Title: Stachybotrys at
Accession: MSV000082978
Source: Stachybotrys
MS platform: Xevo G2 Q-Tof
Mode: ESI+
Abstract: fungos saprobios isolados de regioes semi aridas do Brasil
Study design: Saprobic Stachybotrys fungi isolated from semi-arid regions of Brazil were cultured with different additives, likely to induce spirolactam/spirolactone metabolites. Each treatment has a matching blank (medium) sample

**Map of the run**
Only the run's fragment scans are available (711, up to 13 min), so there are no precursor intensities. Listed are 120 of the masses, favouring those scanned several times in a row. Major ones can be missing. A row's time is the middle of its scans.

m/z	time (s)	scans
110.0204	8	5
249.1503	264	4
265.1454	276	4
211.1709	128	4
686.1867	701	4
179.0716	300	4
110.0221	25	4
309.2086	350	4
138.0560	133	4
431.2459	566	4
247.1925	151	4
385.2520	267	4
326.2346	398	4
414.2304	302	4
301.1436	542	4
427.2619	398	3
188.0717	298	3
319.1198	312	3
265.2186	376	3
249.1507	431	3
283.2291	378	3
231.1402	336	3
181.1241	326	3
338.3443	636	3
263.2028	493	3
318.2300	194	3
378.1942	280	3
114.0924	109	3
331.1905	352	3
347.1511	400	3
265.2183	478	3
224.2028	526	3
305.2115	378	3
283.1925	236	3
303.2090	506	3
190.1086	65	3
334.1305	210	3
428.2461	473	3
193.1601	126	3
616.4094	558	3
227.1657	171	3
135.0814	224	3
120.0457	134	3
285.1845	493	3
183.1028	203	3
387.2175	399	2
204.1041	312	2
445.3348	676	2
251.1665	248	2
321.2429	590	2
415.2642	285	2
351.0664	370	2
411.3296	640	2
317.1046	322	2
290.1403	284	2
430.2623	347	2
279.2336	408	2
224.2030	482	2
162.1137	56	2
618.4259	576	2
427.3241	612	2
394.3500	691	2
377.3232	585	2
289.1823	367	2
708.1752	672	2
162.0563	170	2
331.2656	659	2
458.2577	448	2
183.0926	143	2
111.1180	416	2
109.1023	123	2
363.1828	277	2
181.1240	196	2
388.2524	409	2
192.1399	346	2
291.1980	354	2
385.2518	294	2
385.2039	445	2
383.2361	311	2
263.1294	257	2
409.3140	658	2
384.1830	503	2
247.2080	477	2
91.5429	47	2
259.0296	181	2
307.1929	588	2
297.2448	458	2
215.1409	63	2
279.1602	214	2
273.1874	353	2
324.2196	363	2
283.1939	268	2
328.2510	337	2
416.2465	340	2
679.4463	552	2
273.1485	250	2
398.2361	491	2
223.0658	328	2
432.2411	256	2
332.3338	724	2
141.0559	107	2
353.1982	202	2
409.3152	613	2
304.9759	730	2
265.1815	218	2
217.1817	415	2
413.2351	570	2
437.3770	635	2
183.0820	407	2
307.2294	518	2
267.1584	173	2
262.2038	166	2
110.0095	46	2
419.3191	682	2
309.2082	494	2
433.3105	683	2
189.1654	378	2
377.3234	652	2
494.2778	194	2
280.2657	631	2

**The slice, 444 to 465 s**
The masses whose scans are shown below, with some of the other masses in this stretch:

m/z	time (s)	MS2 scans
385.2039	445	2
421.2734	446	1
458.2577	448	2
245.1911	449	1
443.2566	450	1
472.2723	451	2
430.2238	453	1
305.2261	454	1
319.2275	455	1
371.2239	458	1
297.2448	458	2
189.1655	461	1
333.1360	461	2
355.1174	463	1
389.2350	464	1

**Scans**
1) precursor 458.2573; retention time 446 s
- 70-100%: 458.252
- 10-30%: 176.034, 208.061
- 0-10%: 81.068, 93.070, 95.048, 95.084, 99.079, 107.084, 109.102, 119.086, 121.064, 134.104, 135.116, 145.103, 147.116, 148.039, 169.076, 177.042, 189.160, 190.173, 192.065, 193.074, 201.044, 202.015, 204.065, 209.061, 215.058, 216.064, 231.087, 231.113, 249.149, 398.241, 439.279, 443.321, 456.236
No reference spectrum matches. Formula: undetermined. Fragments with one fitting formula: 135.116 C10H15+, 119.086 C9H11+, 93.070 C7H9+.

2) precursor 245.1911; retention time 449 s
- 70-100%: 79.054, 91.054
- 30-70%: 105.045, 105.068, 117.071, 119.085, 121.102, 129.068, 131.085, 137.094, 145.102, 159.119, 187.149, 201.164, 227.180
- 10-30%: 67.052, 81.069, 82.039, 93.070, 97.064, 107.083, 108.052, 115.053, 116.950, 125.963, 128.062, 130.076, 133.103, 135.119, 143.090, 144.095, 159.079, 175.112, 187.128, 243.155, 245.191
Tentative composition C17H25O+.

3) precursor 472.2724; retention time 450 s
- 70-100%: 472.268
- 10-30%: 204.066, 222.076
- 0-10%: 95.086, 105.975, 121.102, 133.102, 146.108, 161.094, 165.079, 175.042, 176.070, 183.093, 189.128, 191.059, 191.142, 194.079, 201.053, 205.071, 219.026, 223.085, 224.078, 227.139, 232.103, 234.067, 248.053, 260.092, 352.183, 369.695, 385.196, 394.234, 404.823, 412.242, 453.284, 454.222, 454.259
Likely formula C27H37NO6 ([M+H]+, ion C27H38NO6+). Estimated probability 0.84.
Peaks:
95.086 C7H11+
133.102 C10H13+
176.070 C10H10NO2+
189.128 C13H17O+
191.142 C13H19O+
204.066 C11H10NO3+
205.071 C8H13O6+
222.076 C11H12NO4+
223.085 C11H13NO4+•
248.053 C12H10NO5+
260.092 C14H14NO4+
394.234 C22H34O6+•
454.259 C27H36NO5+ (loss of H2O)
472.268 C27H38NO6+ (precursor)
Ranked candidates for C27H37NO6 [M+H]+:
Memnobotrin B, CC(=O)OC1CCC2(C)C3Cc4c(O)cc5c(c4OC3(C)CCC2C1(C)C)CN(CCO)C5=O, p=0.13
CC(=O)OC1CCC23Oc4c(c(O)cc5c4CN(CCO)C5=O)CC2(C)C(C)CCC3C1(C)C (in silico), p=0.08
not listed, p=0.79

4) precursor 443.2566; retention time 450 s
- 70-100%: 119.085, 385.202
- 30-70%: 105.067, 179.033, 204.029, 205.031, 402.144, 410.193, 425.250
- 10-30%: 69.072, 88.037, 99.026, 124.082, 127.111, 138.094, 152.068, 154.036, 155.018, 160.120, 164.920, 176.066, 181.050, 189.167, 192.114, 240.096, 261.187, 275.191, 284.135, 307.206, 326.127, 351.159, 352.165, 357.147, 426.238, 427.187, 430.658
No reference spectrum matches. Tentative formulas, best first: C25H35N2O5+ 0.24. Fragments with one fitting formula: 119.085 C9H11+.

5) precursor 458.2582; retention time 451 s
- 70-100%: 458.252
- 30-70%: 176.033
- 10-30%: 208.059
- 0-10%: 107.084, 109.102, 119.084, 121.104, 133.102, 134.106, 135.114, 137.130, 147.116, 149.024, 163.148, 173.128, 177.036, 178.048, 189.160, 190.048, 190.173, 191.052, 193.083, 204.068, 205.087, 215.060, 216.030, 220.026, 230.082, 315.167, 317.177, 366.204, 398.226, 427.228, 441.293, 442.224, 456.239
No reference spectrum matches. Formula: undetermined. Fragments with one fitting formula: 163.148 C12H19+, 147.116 C11H15+, 133.102 C10H13+, 109.102 C8H13+.

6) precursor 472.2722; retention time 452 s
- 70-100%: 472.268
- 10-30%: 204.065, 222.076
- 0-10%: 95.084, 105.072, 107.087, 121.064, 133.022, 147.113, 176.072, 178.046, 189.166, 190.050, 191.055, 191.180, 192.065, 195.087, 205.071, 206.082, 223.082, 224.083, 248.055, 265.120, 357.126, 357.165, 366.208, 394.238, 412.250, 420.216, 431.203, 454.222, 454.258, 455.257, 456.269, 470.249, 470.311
Likely formula C27H37NO6 ([M+H]+, ion C27H38NO6+). Estimated probability 0.93.
Peaks:
95.084 C7H11+
121.064 C8H9O+
190.050 C10H8NO3+
191.055 C7H11O6+
191.180 C14H23+
192.065 C10H10NO3+
195.087 C10H13NO3+•
204.065 C11H10NO3+
206.082 C11H12NO3+
222.076 C11H12NO4+
223.082 C11H13NO4+•
248.055 C12H10NO5+
265.120 C18H17O2+
366.208 C23H28NO3+
394.238 C25H32NO3+ (loss of C2H6O3)
412.250 C25H34NO4+ (loss of C2H4O2)
420.216 C26H30NO4+
454.258 C27H36NO5+ (loss of H2O)
472.268 C27H38NO6+ (precursor)

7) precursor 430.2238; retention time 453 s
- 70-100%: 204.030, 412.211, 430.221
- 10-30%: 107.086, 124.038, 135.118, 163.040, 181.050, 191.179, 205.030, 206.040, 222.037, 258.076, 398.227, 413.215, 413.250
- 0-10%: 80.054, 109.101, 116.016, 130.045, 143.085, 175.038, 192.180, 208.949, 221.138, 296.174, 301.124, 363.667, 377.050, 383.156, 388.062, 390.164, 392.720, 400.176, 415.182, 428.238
Tentative composition C24H32NO6+. This scan alone may not settle the call. Estimated probability 0.60.
Peaks:
107.086 C8H11+
109.101 C8H13+
143.085 C11H11+
163.040 C9H7O3+
175.038 C10H7O3+
191.179 C14H23+
204.030 C10H6NO4+
258.076 C14H12NO4+
400.176 C22H26NO6+ (loss of C2H6)
412.211 C24H30NO5+ (loss of H2O)
430.221 C24H32NO6+ (precursor)

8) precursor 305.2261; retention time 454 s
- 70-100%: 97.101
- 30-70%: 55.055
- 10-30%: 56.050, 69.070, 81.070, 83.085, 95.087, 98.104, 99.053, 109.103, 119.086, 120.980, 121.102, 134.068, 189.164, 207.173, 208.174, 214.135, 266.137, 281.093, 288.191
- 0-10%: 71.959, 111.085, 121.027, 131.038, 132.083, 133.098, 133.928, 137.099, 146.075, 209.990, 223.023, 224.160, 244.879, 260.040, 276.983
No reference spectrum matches. Tentative formulas, best first: C18H29N2O2+ 0.10. Fragments with one fitting formula: 119.086 C9H11+, 97.101 C7H13+, 83.085 C6H11+, 81.070 C6H9+, 69.070 C5H9+, 56.050 C3H6N+, 55.055 C4H7+.

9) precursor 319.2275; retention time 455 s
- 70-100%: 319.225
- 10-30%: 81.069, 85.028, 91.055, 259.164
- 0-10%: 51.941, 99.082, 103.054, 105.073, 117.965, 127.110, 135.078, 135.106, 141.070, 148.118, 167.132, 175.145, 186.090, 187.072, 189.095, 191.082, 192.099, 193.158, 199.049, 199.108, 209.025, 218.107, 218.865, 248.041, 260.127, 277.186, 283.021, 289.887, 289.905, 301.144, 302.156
Tentative composition C18H32NaO3+.

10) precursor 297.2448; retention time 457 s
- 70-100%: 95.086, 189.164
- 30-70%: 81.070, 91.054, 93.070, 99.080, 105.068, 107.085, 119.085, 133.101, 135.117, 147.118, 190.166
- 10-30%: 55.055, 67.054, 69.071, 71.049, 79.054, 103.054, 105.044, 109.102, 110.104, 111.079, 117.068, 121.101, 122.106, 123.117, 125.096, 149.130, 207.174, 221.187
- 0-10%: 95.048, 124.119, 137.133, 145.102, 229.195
Ion formula C18H33O3+; adduct and structure open. Estimated probability 1.00.
Peaks:
55.055 C4H7+
67.054 C5H7+
71.049 C4H7O+
79.054 C6H7+
81.070 C6H9+
91.054 C7H7+
93.070 C7H9+
95.048 C6H7O+
95.086 C7H11+
99.080 C6H11O+
103.054 C8H7+
107.085 C8H11+
109.102 C8H13+
111.079 C7H11O+
119.085 C9H11+
121.101 C9H13+
123.117 C9H15+
125.096 C8H13O+
133.101 C10H13+
135.117 C10H15+
137.133 C10H17+
147.118 C11H15+
207.174 C14H23O+ (loss of C4H10O2)
229.195 C17H25+

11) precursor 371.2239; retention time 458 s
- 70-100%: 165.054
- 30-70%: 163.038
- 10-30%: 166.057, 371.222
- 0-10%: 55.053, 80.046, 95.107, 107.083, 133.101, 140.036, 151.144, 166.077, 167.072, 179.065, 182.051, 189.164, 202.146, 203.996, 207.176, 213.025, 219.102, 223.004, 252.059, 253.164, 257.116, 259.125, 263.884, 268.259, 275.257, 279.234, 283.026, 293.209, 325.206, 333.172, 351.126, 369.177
Ion formula C23H31O4+; adduct and structure open. Estimated probability 0.97.
Peaks:
163.038 C9H7O3+
165.054 C9H9O3+
189.164 C14H21+
257.116 C16H17O3+
371.222 C23H31O4+ (precursor)

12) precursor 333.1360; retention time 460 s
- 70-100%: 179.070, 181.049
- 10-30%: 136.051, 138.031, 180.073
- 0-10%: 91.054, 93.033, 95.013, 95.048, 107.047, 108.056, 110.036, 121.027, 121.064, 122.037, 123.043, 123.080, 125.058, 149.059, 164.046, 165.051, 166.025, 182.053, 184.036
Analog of Dechlorogriseofulvin (COC1=CC(=O)CC(C)C12Oc1cc(OC)cc(OC)c1C2=O); mass difference +14.0157, +CH2. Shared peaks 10, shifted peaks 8. Likely C18H20O6, observed as [M+H]+. The formula is firmer than the structure.
Peaks:
95.013 C5H3O2+
95.048 C6H7O+
121.064 C8H9O+
123.043 C7H7O2+
136.051 C8H8O2+•
138.031 C7H6O3+•
179.070 C10H11O3+
181.049 C9H9O4+

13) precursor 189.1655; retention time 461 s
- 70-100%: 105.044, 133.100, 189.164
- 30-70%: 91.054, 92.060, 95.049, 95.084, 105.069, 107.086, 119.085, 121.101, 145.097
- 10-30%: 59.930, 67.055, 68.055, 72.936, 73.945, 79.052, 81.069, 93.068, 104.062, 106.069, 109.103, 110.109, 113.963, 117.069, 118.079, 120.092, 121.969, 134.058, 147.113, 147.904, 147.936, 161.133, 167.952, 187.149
Ion formula C14H21+; adduct and structure open. Some main peaks are unassigned, so the spectrum may be mixed.

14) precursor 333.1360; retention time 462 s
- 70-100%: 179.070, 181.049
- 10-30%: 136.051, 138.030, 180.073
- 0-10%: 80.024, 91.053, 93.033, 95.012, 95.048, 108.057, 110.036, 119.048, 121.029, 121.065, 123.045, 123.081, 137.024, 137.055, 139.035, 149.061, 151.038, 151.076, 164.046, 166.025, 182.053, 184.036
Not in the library, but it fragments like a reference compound (COc1cc(O)c(C(=O)C=Cc2ccco2)c(OC)c1) offset by +58.0419 = +C3H6O. 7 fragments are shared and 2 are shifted. Formula C18H20O6, [M+H]+. The scaffold is a hypothesis.
Peaks:
93.033 C6H5O+
95.048 C6H7O+
121.029 C7H5O2+
123.045 C7H7O2+
123.081 C8H11O+
138.030 C7H6O3+•
151.038 C8H7O3+
151.076 C9H11O2+
179.070 C10H11O3+
181.049 C9H9O4+

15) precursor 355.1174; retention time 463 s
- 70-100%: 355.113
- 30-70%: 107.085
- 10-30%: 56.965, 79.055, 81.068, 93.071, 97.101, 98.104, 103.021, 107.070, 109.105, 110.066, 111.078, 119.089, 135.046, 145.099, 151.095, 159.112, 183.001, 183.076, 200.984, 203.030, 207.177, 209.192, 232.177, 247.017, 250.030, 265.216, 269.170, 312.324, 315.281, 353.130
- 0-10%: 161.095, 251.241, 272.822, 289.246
Comes out with scan 12, and together they fit one molecule, C18H20O6, as [M+H]+ there and [M+Na]+ here. That would make the ion C18H20NaO6+.

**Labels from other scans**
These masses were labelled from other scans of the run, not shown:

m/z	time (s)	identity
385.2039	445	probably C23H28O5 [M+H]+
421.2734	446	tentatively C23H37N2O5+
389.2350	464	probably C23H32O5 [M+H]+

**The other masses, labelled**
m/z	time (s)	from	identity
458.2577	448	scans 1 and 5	unassigned
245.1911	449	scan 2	tentatively C17H25O+
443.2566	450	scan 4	unassigned
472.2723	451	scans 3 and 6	probably C27H37NO6 [M+H]+
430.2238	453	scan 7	tentatively C24H32NO6+
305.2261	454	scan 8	unassigned
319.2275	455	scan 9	tentatively C18H32NaO3+
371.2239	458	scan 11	C23H31O4+
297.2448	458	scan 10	C18H33O3+
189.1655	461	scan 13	probably C14H21+ (the spectrum may be mixed)
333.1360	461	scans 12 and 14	probably C18H20O6 [M+H]+
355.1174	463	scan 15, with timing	probably [M+Na]+ of the molecule that gives 333.1360 (C18H20O6)

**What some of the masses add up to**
- At 461 s, 2 masses probably come from one molecule, C18H20O6: 333.1360 [M+H]+ and 355.1174 [M+Na]+.